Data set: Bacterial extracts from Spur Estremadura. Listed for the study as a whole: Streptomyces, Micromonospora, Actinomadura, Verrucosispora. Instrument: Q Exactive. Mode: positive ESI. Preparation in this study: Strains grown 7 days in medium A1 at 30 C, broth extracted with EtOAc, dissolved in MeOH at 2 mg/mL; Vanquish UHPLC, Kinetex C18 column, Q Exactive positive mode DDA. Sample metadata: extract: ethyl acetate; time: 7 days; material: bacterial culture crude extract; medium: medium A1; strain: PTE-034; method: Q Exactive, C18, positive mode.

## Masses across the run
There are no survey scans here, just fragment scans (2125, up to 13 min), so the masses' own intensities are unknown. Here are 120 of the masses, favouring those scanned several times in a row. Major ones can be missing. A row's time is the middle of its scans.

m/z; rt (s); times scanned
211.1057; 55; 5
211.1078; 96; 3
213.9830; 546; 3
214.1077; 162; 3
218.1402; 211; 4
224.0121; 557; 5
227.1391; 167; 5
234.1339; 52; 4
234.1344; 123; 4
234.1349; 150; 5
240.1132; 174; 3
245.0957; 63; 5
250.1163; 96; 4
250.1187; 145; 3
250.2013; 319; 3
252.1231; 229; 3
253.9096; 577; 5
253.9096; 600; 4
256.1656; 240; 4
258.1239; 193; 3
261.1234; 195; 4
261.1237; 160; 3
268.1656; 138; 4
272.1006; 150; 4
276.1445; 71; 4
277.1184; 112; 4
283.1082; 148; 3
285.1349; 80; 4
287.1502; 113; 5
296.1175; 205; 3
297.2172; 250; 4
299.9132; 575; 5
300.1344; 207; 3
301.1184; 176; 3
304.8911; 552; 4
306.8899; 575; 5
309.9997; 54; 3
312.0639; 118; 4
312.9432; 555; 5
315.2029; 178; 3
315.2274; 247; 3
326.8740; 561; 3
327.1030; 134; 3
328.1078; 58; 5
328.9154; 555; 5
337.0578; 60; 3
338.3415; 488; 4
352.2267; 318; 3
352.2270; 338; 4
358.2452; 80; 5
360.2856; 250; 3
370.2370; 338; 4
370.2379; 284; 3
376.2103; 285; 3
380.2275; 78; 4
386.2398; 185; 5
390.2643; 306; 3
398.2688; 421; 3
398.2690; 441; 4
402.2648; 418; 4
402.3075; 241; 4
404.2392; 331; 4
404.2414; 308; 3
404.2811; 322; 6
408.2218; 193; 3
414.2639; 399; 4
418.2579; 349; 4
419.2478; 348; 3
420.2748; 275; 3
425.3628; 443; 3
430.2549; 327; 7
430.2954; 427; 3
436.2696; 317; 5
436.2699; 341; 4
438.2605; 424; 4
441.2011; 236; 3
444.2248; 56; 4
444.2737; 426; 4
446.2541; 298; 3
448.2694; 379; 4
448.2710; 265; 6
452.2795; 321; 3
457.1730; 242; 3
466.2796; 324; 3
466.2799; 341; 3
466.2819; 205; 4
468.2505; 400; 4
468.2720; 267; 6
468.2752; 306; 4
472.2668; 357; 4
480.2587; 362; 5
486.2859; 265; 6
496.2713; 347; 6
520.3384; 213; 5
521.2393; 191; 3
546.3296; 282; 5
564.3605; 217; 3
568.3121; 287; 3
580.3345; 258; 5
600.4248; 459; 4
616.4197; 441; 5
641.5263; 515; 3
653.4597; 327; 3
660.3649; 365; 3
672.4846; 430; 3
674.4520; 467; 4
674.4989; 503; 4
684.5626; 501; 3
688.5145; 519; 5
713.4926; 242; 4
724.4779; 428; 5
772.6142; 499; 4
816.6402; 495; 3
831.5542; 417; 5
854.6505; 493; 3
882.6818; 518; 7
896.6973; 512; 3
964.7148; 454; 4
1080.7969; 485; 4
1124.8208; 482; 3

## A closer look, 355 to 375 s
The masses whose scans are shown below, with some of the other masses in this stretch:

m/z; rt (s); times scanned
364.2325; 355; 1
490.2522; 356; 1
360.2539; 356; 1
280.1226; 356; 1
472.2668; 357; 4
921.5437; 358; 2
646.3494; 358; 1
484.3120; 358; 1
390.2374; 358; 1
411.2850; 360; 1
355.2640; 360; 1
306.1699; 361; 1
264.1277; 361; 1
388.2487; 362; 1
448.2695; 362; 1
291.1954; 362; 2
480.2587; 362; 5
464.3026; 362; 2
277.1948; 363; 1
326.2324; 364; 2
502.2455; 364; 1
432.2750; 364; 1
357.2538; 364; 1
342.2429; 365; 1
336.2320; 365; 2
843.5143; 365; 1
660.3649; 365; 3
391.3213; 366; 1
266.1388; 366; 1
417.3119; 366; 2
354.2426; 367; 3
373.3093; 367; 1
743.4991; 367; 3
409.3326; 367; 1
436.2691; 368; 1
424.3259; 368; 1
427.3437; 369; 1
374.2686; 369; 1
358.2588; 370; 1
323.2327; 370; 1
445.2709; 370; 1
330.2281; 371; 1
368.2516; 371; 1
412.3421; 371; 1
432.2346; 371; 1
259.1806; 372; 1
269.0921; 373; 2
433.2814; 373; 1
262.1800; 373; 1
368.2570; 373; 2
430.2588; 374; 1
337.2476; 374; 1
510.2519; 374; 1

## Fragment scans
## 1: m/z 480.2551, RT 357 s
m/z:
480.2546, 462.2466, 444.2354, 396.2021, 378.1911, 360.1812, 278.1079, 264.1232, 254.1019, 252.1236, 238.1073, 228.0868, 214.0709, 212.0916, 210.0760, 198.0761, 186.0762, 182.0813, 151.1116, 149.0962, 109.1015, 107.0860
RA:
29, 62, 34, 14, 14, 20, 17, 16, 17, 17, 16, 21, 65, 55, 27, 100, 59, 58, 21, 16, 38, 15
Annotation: Precursor loses H2O to 462.2466, 2 H2O to 444.2354. Low-mass fragments fit 109.1015 C8H13+, 107.0860 C8H11+. No formula scored well. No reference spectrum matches.

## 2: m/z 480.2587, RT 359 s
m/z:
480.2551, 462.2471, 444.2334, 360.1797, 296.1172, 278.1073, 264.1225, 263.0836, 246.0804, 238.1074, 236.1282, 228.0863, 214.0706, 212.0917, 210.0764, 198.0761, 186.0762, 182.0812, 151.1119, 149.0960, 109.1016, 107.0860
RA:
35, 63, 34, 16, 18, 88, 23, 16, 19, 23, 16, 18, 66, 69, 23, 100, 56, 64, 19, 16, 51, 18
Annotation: Precursor loses H2O to 462.2471. Low-mass fragments fit 109.1016 C8H13+, 107.0860 C8H11+. No formula scored well. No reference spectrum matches.

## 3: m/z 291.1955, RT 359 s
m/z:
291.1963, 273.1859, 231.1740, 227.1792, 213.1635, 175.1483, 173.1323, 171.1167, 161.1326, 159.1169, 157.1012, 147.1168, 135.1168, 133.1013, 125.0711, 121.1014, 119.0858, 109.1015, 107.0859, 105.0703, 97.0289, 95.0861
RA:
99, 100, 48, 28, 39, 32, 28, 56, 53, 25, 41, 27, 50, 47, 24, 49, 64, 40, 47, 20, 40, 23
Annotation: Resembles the [M+H-H2O]+ spectrum of Walleminone (C=C1CC(O)C(O)C(C)C(=O)CC2C1CC2(C)C, m/z 235.1693); the precursor differs by +C3H4O. (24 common, 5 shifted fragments) That gives C18H27O3+. The scaffold is a hypothesis.
Peak assignments: 95.0861: C7H11+ loss of C11H16O3; 105.0703: C8H9+ loss of C10H18O3; 107.0859: C8H11+ loss of C10H16O3; 109.1015: C8H13+ loss of C10H14O3; 119.0858: C9H11+ loss of C9H16O3; 121.1014: C9H13+ loss of C9H14O3; 133.1013: C10H13+ loss of C8H14O3; 135.1168: C10H15+ loss of C8H12O3; 147.1168: C11H15+ loss of C7H12O3; 157.1012: C12H13+ loss of C6H14O3; 159.1169: C12H15+ loss of C6H12O3; 161.1326: C12H17+ loss of C6H10O3; 171.1167: C13H15+ loss of C5H12O3; 173.1323: C13H17+ loss of C5H10O3; 175.1483: C13H19+ loss of C5H8O3; 231.1740: C16H23O+ loss of C2H4O2; 273.1859: C18H25O2+ loss of H2O; 291.1963: precursor

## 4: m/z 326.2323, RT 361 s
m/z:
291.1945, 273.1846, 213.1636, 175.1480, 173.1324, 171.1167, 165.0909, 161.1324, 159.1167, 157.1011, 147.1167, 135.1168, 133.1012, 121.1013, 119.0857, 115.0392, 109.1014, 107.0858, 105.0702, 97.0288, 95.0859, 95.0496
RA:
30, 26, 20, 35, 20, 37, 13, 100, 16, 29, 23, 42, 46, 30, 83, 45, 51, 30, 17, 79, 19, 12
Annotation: C18H32NO4+; most likely C18H28O4 as [M+NH4]+. No structure assigned.
Peak assignments: 95.0496: C6H7O+; 95.0859: C7H11+; 97.0288: C5H5O2+; 105.0702: C8H9+; 107.0858: C8H11+; 109.1014: C8H13+; 115.0392: C5H7O3+; 119.0857: C9H11+; 121.1013: C9H13+; 133.1012: C10H13+ loss of C8H19NO4; 135.1168: C10H15+ loss of C8H17NO4; 147.1167: C11H15+ loss of C7H17NO4; 157.1011: C12H13+; 159.1167: C12H15+; 161.1324: C12H17+ loss of C6H15NO4; 165.0909: C10H13O2+ loss of C8H19NO2; 171.1167: C13H15+; 173.1324: C13H17+; 175.1480: C13H19+ loss of C5H13NO4; 213.1636: C16H21+; 273.1846: C18H25O2+ loss of 2 H2O + NH3; 291.1945: C18H27O3+ loss of H2O + NH3

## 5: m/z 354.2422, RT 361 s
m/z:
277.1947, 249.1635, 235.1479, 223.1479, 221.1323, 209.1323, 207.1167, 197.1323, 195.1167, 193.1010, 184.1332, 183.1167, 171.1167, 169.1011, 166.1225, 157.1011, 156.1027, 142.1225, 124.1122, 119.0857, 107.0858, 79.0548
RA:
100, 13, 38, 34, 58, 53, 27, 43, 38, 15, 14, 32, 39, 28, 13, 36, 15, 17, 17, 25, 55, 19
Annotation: Composition C23H32NO2+; not identified further.
Peak assignments: 79.0548: C6H7+; 107.0858: C8H11+; 119.0857: C9H11+; 124.1122: C8H14N+; 142.1225: C8H16NO+; 156.1027: C8H14NO2+ loss of C15H18; 157.1011: C12H13+ loss of C11H19NO2; 166.1225: C10H16NO+ loss of C13H16O; 169.1011: C13H13+ loss of C10H19NO2; 171.1167: C13H15+ loss of C10H17NO2; 183.1167: C14H15+ loss of C9H17NO2; 184.1332: C10H18NO2+ loss of C13H14; 193.1010: C15H13+ loss of C8H19NO2; 195.1167: C15H15+ loss of C8H17NO2; 197.1323: C15H17+ loss of C8H15NO2; 207.1167: C16H15+ loss of C7H17NO2; 209.1323: C16H17+ loss of C7H15NO2; 221.1323: C17H17+ loss of C6H15NO2; 223.1479: C17H19+ loss of C6H13NO2; 235.1479: C18H19+ loss of C5H13NO2; 249.1635: C19H21+ loss of C4H11NO2; 277.1947: C21H25+ loss of C2H7NO2

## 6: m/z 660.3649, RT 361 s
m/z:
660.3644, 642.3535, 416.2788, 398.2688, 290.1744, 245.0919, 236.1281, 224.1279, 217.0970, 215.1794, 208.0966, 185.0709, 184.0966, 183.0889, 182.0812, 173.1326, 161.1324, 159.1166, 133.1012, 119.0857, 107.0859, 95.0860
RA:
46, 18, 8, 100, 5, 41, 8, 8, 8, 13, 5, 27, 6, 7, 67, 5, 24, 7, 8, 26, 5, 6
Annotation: C38H50N3O7+; most likely C38H49N3O7 as [M+H]+. No structure assigned. Class: Prenol lipids.
Peak assignments: 95.0860: C7H11+; 107.0859: C8H11+; 119.0857: C9H11+; 133.1012: C10H13+; 159.1166: C12H15+; 161.1324: C12H17+; 173.1326: C13H17+; 182.0812: C9H12NO3+; 184.0966: C9H14NO3+; 185.0709: C11H9N2O+; 208.0966: C11H14NO3+; 215.1794: C16H23+; 217.0970: C12H13N2O2+; 224.1279: C12H18NO3+; 236.1281: C13H18NO3+; 245.0919: C13H13N2O3+; 290.1744: C17H24NO3+; 398.2688: C25H36NO3+; 642.3535: C38H48N3O6+ loss of H2O; 660.3644: precursor

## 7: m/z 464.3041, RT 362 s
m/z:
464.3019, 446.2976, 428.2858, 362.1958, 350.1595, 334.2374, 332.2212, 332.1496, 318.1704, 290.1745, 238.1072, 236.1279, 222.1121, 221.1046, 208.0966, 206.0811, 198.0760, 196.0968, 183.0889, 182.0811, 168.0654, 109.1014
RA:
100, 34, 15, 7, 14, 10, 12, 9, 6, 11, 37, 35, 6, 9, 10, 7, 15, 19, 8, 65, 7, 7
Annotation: Tentative composition C26H42NO6+.
Peak assignments: 109.1014: C8H13+; 168.0654: C8H10NO3+; 182.0811: C9H12NO3+; 183.0889: C9H13NO3+•; 196.0968: C10H14NO3+; 198.0760: C9H12NO4+; 206.0811: C11H12NO3+; 208.0966: C11H14NO3+; 221.1046: C12H15NO3+•; 222.1121: C12H16NO3+; 236.1279: C13H18NO3+; 238.1072: C12H16NO4+; 290.1745: C17H24NO3+ loss of C9H18O3; 318.1704: C18H24NO4+ loss of C8H18O2; 332.2212: C20H30NO3+ loss of C6H12O3; 334.2374: C20H32NO3+ loss of C6H10O3; 350.1595: C18H24NO6+ loss of C8H18; 362.1958: C20H28NO5+ loss of C6H14O; 464.3019: precursor

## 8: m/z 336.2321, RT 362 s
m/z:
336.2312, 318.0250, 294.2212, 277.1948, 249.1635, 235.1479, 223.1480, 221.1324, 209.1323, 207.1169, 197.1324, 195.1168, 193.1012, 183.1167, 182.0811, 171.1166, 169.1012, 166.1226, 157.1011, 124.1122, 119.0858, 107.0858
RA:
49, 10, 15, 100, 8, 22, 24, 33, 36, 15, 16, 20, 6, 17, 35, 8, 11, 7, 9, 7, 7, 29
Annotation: Tentative composition C23H30NO+.
Peak assignments: 107.0858: C8H11+; 119.0858: C9H11+; 124.1122: C8H14N+; 157.1011: C12H13+ loss of C11H17NO; 166.1226: C10H16NO+ loss of C13H14; 169.1012: C13H13+ loss of C10H17NO; 171.1166: C13H15+ loss of C10H15NO; 183.1167: C14H15+ loss of C9H15NO; 193.1012: C15H13+ loss of C8H17NO; 195.1168: C15H15+ loss of C8H15NO; 197.1324: C15H17+ loss of C8H13NO; 207.1169: C16H15+ loss of C7H15NO; 209.1323: C16H17+ loss of C7H13NO; 221.1324: C17H17+ loss of C6H13NO; 223.1480: C17H19+ loss of C6H11NO; 235.1479: C18H19+ loss of C5H11NO; 249.1635: C19H21+ loss of C4H9NO; 277.1948: C21H25+ loss of C2H5NO; 294.2212: C21H28N+ loss of C2H2O; 336.2312: precursor

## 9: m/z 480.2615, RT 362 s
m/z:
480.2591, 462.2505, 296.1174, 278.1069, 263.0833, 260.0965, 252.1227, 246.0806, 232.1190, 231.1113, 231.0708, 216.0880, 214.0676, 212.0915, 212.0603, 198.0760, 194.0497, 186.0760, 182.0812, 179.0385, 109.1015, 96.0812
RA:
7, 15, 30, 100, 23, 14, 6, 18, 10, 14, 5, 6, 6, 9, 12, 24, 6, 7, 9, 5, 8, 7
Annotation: Precursor loses H2O to 462.2505. Low-mass fragments fit 109.1015 C8H13+, 96.0812 C6H10N+. Ranked ion formulas (unconfirmed): C22H42NO8S+, score 0.11. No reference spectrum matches.

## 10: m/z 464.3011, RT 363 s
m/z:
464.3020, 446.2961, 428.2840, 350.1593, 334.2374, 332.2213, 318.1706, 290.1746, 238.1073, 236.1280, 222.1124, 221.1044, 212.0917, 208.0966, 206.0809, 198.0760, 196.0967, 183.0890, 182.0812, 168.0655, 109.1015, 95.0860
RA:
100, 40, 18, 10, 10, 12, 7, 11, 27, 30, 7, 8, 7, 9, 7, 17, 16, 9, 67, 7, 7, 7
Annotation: Tentative composition C26H42NO6+.
Peak assignments: 95.0860: C7H11+; 109.1015: C8H13+; 168.0655: C8H10NO3+; 182.0812: C9H12NO3+; 183.0890: C9H13NO3+•; 196.0967: C10H14NO3+; 198.0760: C9H12NO4+; 206.0809: C11H12NO3+; 208.0966: C11H14NO3+; 212.0917: C10H14NO4+; 221.1044: C12H15NO3+•; 222.1124: C12H16NO3+; 236.1280: C13H18NO3+; 238.1073: C12H16NO4+; 290.1746: C17H24NO3+ loss of C9H18O3; 318.1706: C18H24NO4+ loss of C8H18O2; 332.2213: C20H30NO3+ loss of C6H12O3; 334.2374: C20H32NO3+ loss of C6H10O3; 350.1593: C18H24NO6+ loss of C8H18; 464.3020: precursor

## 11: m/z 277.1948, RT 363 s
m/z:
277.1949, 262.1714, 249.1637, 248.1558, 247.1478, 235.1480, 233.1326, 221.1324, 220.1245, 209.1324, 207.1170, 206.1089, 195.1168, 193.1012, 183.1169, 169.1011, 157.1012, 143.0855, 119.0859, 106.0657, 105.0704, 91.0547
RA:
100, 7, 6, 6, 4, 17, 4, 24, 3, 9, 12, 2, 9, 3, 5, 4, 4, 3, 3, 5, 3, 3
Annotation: Composition C21H25+; not identified further.
Peak assignments: 91.0547: C7H7+ loss of C14H18; 105.0704: C8H9+ loss of C13H16; 119.0859: C9H11+ loss of C12H14; 143.0855: C11H11+ loss of C10H14; 157.1012: C12H13+ loss of C9H12; 169.1011: C13H13+ loss of C8H12; 183.1169: C14H15+ loss of C7H10; 193.1012: C15H13+ loss of C6H12; 195.1168: C15H15+ loss of C6H10; 207.1170: C16H15+ loss of C5H10; 209.1324: C16H17+ loss of C5H8; 220.1245: C17H16+•; 221.1324: C17H17+ loss of C4H8; 233.1326: C18H17+ loss of C3H8; 235.1480: C18H19+ loss of C3H6; 247.1478: C19H19+ loss of C2H6; 248.1558: C19H20+•; 249.1637: C19H21+ loss of C2H4; 262.1714: C20H22+•; 277.1949: precursor

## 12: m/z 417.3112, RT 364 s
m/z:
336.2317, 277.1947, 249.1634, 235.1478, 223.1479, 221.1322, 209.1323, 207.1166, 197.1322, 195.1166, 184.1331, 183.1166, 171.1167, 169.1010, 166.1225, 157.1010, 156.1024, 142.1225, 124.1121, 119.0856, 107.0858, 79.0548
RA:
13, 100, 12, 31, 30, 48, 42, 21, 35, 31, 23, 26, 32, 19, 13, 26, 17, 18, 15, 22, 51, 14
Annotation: Ranked ion formulas (unconfirmed): C25H41N2O3+, score 0.52. Top candidate: [M+H]+ of C25H40N2O3. If C25H41N2O3+: assigned ions: 336.2317 C23H30NO+, 223.1479 C17H19+, 221.1322 C17H17+, 209.1323 C16H17+, 207.1166 C16H15+, 197.1322 C15H17+, 195.1166 C15H15+, 184.1331 C10H18NO2+, 183.1166 C14H15+, 171.1167 C13H15+, 169.1010 C13H13+, 166.1225 C10H16NO+, 157.1010 C12H13+, 156.1024 C8H14NO2+, 142.1225 C8H16NO+, 124.1121 C8H14N+, 119.0856 C9H11+, 107.0858 C8H11+, 79.0548 C6H7+. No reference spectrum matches.

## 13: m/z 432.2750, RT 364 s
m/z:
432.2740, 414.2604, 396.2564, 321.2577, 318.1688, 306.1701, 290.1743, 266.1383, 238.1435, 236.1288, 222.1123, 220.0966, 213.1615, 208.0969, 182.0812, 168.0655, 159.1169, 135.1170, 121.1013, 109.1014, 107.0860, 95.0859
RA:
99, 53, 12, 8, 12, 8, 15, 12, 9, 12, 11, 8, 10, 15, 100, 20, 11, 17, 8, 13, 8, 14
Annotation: C25H38NO5+; most likely C25H37NO5 as [M+H]+. No structure assigned.
Peak assignments: 95.0859: C7H11+; 107.0860: C8H11+; 109.1014: C8H13+; 121.1013: C9H13+; 135.1170: C10H15+; 159.1169: C12H15+; 168.0655: C8H10NO3+; 182.0812: C9H12NO3+; 208.0969: C11H14NO3+; 220.0966: C12H14NO3+; 222.1123: C12H16NO3+; 236.1288: C13H18NO3+ loss of C12H20O2; 238.1435: C13H20NO3+ loss of C12H18O2; 266.1383: C14H20NO4+ loss of C11H18O; 290.1743: C17H24NO3+ loss of C8H14O2; 306.1701: C17H24NO4+ loss of C8H14O; 318.1688: C18H24NO4+ loss of C7H14O; 321.2577: C24H33+ loss of CH5NO5; 396.2564: C25H34NO3+ loss of 2 H2O; 432.2740: precursor

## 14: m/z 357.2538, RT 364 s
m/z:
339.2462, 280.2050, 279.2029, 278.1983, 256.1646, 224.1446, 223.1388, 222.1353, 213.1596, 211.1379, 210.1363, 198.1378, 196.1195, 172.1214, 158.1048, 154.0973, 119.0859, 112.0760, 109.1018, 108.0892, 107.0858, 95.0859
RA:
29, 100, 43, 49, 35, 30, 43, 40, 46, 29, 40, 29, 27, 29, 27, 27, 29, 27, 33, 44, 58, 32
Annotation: Tentative composition C22H33N2O2+.
Peak assignments: 95.0859: C7H11+; 107.0858: C8H11+; 109.1018: C8H13+; 112.0760: C6H10NO+; 119.0859: C9H11+; 210.1363: C11H18N2O2+•; 213.1596: C11H21N2O2+ loss of C11H12; 222.1353: C12H18N2O2+•; 224.1446: C16H18N+ loss of C6H15NO2; 278.1983: C16H26N2O2+•; 280.2050: C20H26N+ loss of C2H7NO2
Ranked candidates for C22H29NO2 [M+NH4]+: 38% CC(=O)OC1CCC2(C)C(=CCC3C4CC=C(C#N)C4(C)CCC32)C1; 62% other

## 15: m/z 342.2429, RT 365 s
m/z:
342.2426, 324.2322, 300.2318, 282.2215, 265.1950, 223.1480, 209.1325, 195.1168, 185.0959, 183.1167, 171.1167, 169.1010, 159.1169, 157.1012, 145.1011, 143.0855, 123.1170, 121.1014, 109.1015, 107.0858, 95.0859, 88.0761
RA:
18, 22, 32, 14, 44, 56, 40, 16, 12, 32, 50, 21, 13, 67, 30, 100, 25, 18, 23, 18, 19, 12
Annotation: Composition C22H32NO2+; not identified further.
Peak assignments: 88.0761: C4H10NO+; 95.0859: C7H11+; 107.0858: C8H11+; 109.1015: C8H13+; 121.1014: C9H13+; 123.1170: C9H15+; 143.0855: C11H11+ loss of C11H21NO2; 145.1011: C11H13+ loss of C11H19NO2; 157.1012: C12H13+ loss of C10H19NO2; 159.1169: C12H15+ loss of C10H17NO2; 169.1010: C13H13+ loss of C9H19NO2; 171.1167: C13H15+ loss of C9H17NO2; 183.1167: C14H15+ loss of C8H17NO2; 185.0959: C13H13O+ loss of C9H19NO; 195.1168: C15H15+ loss of C7H17NO2; 209.1325: C16H17+ loss of C6H15NO2; 223.1480: C17H19+ loss of C5H13NO2; 265.1950: C20H25+ loss of C2H7NO2; 282.2215: C20H28N+ loss of C2H4O2; 300.2318: C20H30NO+ loss of C2H2O; 324.2322: C22H30NO+ loss of H2O; 342.2426: precursor

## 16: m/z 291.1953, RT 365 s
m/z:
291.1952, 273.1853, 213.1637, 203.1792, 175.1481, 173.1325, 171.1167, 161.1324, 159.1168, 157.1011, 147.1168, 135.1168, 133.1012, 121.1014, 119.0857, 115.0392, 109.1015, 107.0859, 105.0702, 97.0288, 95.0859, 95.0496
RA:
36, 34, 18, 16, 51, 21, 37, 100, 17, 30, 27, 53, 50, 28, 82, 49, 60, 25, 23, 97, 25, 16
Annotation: Comes out with scan 4, and the two masses fit one molecule, C18H28O4, as [M+NH4]+ there and [M+H-H2O]+ here. So this ion is probably C18H27O3+.
Peak assignments: 95.0859: C7H11+ loss of C11H16O3; 105.0702: C8H9+ loss of C10H18O3; 107.0859: C8H11+ loss of C10H16O3; 109.1015: C8H13+ loss of C10H14O3; 119.0857: C9H11+ loss of C9H16O3; 121.1014: C9H13+ loss of C9H14O3; 133.1012: C10H13+ loss of C8H14O3; 135.1168: C10H15+ loss of C8H12O3; 147.1168: C11H15+ loss of C7H12O3; 157.1011: C12H13+ loss of C6H14O3; 159.1168: C12H15+ loss of C6H12O3; 161.1324: C12H17+ loss of C6H10O3; 171.1167: C13H15+ loss of C5H12O3; 173.1325: C13H17+ loss of C5H10O3; 175.1481: C13H19+ loss of C5H8O3; 273.1853: C18H25O2+ loss of H2O; 291.1952: precursor

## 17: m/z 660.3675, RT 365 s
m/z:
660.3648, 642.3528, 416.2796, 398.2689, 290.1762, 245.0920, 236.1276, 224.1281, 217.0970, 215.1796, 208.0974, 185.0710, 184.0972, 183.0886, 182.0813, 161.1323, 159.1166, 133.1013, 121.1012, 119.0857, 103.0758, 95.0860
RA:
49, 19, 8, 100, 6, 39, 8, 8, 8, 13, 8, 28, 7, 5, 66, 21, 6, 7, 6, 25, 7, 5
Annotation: C38H50N3O7+; most likely C38H49N3O7 as [M+H]+. No structure assigned.
Peak assignments: 95.0860: C7H11+; 103.0758: C5H11O2+; 119.0857: C9H11+; 121.1012: C9H13+; 133.1013: C10H13+; 159.1166: C12H15+; 161.1323: C12H17+; 182.0813: C9H12NO3+; 184.0972: C9H14NO3+; 185.0710: C11H9N2O+; 208.0974: C11H14NO3+; 215.1796: C16H23+; 217.0970: C12H13N2O2+; 224.1281: C12H18NO3+; 236.1276: C13H18NO3+; 245.0920: C13H13N2O3+; 290.1762: C17H24NO3+; 398.2689: C25H36NO3+; 416.2796: C25H38NO4+; 642.3528: C38H48N3O6+ loss of H2O; 660.3648: precursor

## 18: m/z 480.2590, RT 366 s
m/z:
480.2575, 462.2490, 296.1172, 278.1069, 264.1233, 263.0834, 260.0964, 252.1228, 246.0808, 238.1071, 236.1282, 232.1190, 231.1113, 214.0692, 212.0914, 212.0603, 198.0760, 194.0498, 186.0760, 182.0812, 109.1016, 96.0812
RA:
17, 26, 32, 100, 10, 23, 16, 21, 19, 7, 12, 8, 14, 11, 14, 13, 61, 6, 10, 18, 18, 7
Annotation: Precursor loses H2O to 462.2490. Low-mass fragments fit 109.1016 C8H13+, 96.0812 C6H10N+. No formula scored well. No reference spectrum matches.

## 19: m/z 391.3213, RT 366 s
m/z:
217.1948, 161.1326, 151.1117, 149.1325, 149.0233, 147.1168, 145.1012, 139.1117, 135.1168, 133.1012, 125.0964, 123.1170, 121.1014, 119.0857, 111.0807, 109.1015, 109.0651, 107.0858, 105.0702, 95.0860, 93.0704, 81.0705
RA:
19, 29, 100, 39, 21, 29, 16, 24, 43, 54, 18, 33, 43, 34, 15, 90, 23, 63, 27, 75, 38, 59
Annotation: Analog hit: Panaxatriol | CC1(C)CCCC(C)(C2CCC3(C)C2C(O)CC2C4(C)CCC(O)C(C)(C)C4C(O)CC23C)O1 | [M+H-H2O]+ | delta -68.0626 | -C5H8. (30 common, 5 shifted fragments) That gives C25H43O3+. Treat the relationship as a lead only.
Peak assignments: 81.0705: C6H9+; 93.0704: C7H9+; 95.0860: C7H11+; 105.0702: C8H9+; 107.0858: C8H11+; 109.0651: C7H9O+; 109.1015: C8H13+; 119.0857: C9H11+; 121.1014: C9H13+; 123.1170: C9H15+; 133.1012: C10H13+; 135.1168: C10H15+; 139.1117: C9H15O+; 145.1012: C11H13+; 147.1168: C11H15+; 149.1325: C11H17+; 151.1117: C10H15O+; 161.1326: C12H17+; 217.1948: C16H25+ loss of C9H18O3

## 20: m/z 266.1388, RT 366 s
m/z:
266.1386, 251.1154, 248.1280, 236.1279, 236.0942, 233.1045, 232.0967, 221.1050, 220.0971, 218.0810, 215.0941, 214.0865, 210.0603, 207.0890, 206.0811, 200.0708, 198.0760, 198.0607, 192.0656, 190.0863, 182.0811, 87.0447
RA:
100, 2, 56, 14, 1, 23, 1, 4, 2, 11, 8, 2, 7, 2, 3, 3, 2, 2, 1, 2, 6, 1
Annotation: Composition C14H20NO4+; not identified further.
Peak assignments: 182.0811: C9H12NO3+ loss of C5H8O; 190.0863: C11H12NO2+ loss of C3H8O2; 200.0708: C12H10NO2+; 206.0811: C11H12NO3+ loss of C3H8O; 215.0941: C13H13NO2+•; 218.0810: C12H12NO3+; 233.1045: C13H15NO3+•; 236.1279: C13H18NO3+ loss of CH2O; 248.1280: C14H18NO3+ loss of H2O; 266.1386: precursor

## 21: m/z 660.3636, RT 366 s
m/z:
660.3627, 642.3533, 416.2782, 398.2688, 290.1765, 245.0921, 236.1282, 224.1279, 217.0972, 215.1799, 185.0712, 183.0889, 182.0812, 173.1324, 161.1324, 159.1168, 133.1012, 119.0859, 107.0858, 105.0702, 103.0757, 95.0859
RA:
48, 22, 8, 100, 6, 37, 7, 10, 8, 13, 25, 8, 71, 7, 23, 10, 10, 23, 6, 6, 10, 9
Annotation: C38H50N3O7+; most likely C38H49N3O7 as [M+H]+. No structure assigned. Class: Prenol lipids.
Peak assignments: 95.0859: C7H11+; 103.0757: C5H11O2+; 105.0702: C8H9+; 107.0858: C8H11+; 119.0859: C9H11+; 133.1012: C10H13+; 159.1168: C12H15+; 161.1324: C12H17+; 173.1324: C13H17+; 182.0812: C9H12NO3+; 185.0712: C11H9N2O+; 215.1799: C16H23+; 217.0972: C12H13N2O2+; 224.1279: C12H18NO3+; 236.1282: C13H18NO3+; 245.0921: C13H13N2O3+; 290.1765: C17H24NO3+; 398.2688: C25H36NO3+; 642.3533: C38H48N3O6+ loss of H2O; 660.3627: precursor

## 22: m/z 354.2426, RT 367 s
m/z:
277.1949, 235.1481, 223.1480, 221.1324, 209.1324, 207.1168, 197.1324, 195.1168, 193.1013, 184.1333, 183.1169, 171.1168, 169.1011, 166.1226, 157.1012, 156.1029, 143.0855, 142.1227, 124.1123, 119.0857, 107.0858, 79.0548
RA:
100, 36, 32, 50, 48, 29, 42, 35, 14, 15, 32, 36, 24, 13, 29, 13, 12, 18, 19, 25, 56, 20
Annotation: Composition C23H32NO2+; not identified further.
Peak assignments: 79.0548: C6H7+; 107.0858: C8H11+; 119.0857: C9H11+; 124.1123: C8H14N+; 142.1227: C8H16NO+; 143.0855: C11H11+; 156.1029: C8H14NO2+ loss of C15H18; 157.1012: C12H13+ loss of C11H19NO2; 166.1226: C10H16NO+ loss of C13H16O; 169.1011: C13H13+ loss of C10H19NO2; 171.1168: C13H15+ loss of C10H17NO2; 183.1169: C14H15+ loss of C9H17NO2; 184.1333: C10H18NO2+ loss of C13H14; 193.1013: C15H13+ loss of C8H19NO2; 195.1168: C15H15+ loss of C8H17NO2; 197.1324: C15H17+ loss of C8H15NO2; 207.1168: C16H15+ loss of C7H17NO2; 209.1324: C16H17+ loss of C7H15NO2; 221.1324: C17H17+ loss of C6H15NO2; 223.1480: C17H19+ loss of C6H13NO2; 235.1481: C18H19+ loss of C5H13NO2; 277.1949: C21H25+ loss of C2H7NO2

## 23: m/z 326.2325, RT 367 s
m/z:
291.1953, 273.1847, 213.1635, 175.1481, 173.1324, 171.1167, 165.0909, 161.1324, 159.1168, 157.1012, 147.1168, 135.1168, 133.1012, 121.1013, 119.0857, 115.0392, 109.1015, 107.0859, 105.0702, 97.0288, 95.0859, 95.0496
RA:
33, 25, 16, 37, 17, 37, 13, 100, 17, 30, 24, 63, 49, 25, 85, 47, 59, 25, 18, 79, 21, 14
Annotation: C18H32NO4+; most likely C18H28O4 as [M+NH4]+. No structure assigned.
Peak assignments: 95.0496: C6H7O+; 95.0859: C7H11+; 97.0288: C5H5O2+; 105.0702: C8H9+; 107.0859: C8H11+; 109.1015: C8H13+; 115.0392: C5H7O3+; 119.0857: C9H11+; 121.1013: C9H13+; 133.1012: C10H13+ loss of C8H19NO4; 135.1168: C10H15+ loss of C8H17NO4; 147.1168: C11H15+ loss of C7H17NO4; 157.1012: C12H13+; 159.1168: C12H15+; 161.1324: C12H17+ loss of C6H15NO4; 165.0909: C10H13O2+ loss of C8H19NO2; 171.1167: C13H15+; 173.1324: C13H17+; 175.1481: C13H19+ loss of C5H13NO4; 213.1635: C16H21+; 273.1847: C18H25O2+ loss of 2 H2O + NH3; 291.1953: C18H27O3+ loss of H2O + NH3

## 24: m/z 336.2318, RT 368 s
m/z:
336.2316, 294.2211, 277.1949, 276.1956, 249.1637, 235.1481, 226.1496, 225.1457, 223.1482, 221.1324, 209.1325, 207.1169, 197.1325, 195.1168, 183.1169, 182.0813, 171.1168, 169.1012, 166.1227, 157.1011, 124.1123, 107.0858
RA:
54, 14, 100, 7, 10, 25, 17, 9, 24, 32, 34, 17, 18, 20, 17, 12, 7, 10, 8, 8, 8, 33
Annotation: Tentative composition C23H30NO+.
Peak assignments: 107.0858: C8H11+; 124.1123: C8H14N+; 157.1011: C12H13+ loss of C11H17NO; 166.1227: C10H16NO+ loss of C13H14; 169.1012: C13H13+ loss of C10H17NO; 171.1168: C13H15+ loss of C10H15NO; 183.1169: C14H15+ loss of C9H15NO; 195.1168: C15H15+ loss of C8H15NO; 197.1325: C15H17+ loss of C8H13NO; 207.1169: C16H15+ loss of C7H15NO; 209.1325: C16H17+ loss of C7H13NO; 221.1324: C17H17+ loss of C6H13NO; 223.1482: C17H19+ loss of C6H11NO; 235.1481: C18H19+ loss of C5H11NO; 249.1637: C19H21+ loss of C4H9NO; 277.1949: C21H25+ loss of C2H5NO; 294.2211: C21H28N+ loss of C2H2O; 336.2316: precursor

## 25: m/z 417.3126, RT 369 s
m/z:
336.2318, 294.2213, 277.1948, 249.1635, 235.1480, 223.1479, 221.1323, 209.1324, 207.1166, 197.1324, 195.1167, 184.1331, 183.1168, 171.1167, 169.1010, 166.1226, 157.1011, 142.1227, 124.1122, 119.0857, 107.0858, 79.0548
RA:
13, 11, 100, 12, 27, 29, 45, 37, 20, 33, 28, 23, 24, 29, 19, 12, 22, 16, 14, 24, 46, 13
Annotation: Low-mass fragments fit 171.1167 C13H15+, 169.1010 C13H13+, 157.1011 C12H13+, 124.1122 C8H14N+, 119.0857 C9H11+, 107.0858 C8H11+, 79.0548 C6H7+. Ranked ion formulas (unconfirmed): C25H41N2O3+, score 0.21. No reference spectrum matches.

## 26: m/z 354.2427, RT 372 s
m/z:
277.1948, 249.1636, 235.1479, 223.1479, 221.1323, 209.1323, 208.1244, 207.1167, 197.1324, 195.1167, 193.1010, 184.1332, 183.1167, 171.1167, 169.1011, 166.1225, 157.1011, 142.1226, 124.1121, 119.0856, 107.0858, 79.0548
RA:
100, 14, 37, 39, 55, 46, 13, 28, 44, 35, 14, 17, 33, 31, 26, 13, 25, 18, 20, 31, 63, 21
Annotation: Composition C23H32NO2+; not identified further.
Peak assignments: 79.0548: C6H7+; 107.0858: C8H11+; 119.0856: C9H11+; 124.1121: C8H14N+; 142.1226: C8H16NO+; 157.1011: C12H13+ loss of C11H19NO2; 166.1225: C10H16NO+ loss of C13H16O; 169.1011: C13H13+ loss of C10H19NO2; 171.1167: C13H15+ loss of C10H17NO2; 183.1167: C14H15+ loss of C9H17NO2; 184.1332: C10H18NO2+ loss of C13H14; 193.1010: C15H13+ loss of C8H19NO2; 195.1167: C15H15+ loss of C8H17NO2; 197.1324: C15H17+ loss of C8H15NO2; 207.1167: C16H15+ loss of C7H17NO2; 208.1244: C16H16+•; 209.1323: C16H17+ loss of C7H15NO2; 221.1323: C17H17+ loss of C6H15NO2; 223.1479: C17H19+ loss of C6H13NO2; 235.1479: C18H19+ loss of C5H13NO2; 249.1636: C19H21+ loss of C4H11NO2; 277.1948: C21H25+ loss of C2H7NO2

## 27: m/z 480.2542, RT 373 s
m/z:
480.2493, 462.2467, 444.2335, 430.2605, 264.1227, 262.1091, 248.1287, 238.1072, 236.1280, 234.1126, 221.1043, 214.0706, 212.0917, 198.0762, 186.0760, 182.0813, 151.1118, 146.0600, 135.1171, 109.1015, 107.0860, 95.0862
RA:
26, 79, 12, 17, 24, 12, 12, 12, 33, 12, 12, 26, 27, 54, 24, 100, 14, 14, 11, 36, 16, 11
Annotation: Tentative composition C24H38N3O5S+.
Peak assignments: 95.0862: C7H11+; 107.0860: C8H11+; 109.1015: C8H13+; 135.1171: C10H15+; 146.0600: C9H8NO+; 151.1118: C10H15O+; 182.0813: C9H12NO3+; 186.0760: C8H12NO4+; 198.0762: C9H12NO4+; 212.0917: C10H14NO4+; 214.0706: C9H12NO5+; 221.1043: C12H15NO3+•; 234.1126: C13H16NO3+; 236.1280: C13H18NO3+; 238.1072: C12H16NO4+; 248.1287: C14H18NO3+; 262.1091: C14H16NO4+; 264.1227: C14H18NO4+; 444.2335: C24H34N3O3S+ loss of 2 H2O; 480.2493: precursor
Ranked candidates for C24H37N3O5S [M+H]+: 37% COCC(=O)Nc1nc2c(s1)CC1C(C)(CO)C(O)CCC1(C)C2CC(=O)NC1CCCC1; 63% other

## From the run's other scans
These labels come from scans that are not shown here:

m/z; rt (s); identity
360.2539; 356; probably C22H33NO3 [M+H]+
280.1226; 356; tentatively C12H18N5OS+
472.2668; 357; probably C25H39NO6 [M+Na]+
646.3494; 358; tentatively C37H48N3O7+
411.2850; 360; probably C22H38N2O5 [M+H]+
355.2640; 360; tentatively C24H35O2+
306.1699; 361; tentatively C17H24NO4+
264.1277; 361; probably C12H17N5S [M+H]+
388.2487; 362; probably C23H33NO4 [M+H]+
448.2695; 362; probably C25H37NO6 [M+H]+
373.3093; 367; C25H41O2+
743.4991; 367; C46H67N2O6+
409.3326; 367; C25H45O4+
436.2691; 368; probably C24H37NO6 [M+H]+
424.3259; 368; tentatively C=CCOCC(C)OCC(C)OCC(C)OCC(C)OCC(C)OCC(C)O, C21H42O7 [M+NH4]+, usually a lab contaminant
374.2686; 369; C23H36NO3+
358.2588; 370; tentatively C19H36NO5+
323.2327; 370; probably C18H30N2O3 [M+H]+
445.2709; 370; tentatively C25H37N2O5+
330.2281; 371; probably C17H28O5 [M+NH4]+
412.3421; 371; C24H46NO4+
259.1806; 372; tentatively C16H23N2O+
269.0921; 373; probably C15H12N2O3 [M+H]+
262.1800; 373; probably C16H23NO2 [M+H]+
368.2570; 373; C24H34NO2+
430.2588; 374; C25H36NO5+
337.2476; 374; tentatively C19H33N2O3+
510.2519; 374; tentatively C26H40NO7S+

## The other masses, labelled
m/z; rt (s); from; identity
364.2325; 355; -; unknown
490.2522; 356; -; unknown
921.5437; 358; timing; probably [2M+Na]+ of the molecule that gives 472.2668 (C25H39NO6)
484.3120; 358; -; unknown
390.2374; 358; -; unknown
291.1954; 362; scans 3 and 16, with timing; probably [M+H-H2O]+ of the molecule that gives 326.2324 (C18H28O4)
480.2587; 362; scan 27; tentatively C24H38N3O5S+
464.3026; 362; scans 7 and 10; tentatively C26H42NO6+
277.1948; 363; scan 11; C21H25+
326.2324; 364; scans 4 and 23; probably C18H28O4 [M+NH4]+
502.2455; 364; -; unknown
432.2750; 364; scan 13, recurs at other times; probably C25H37NO5 [M+H]+ (perhaps background, or a peak's tail)
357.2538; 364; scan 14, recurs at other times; tentatively C22H33N2O2+ (perhaps background, or a peak's tail)
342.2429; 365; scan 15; C22H32NO2+
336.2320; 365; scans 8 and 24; tentatively C23H30NO+
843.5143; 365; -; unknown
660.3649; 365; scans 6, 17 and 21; probably C38H49N3O7 [M+H]+
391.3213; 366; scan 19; C25H43O3+
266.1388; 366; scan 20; C14H20NO4+
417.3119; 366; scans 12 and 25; unknown
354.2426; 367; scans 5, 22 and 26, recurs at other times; C23H32NO2+ (perhaps background, or a peak's tail)
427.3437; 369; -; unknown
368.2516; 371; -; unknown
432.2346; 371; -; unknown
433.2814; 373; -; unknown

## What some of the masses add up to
- At 357 s, 2 masses probably come from one molecule, C25H39NO6: 472.2668 [M+Na]+ and 921.5437 [2M+Na]+.
- At 364 s, 2 masses probably come from one molecule, C18H28O4: 326.2324 [M+NH4]+ and 291.1954 [M+H-H2O]+.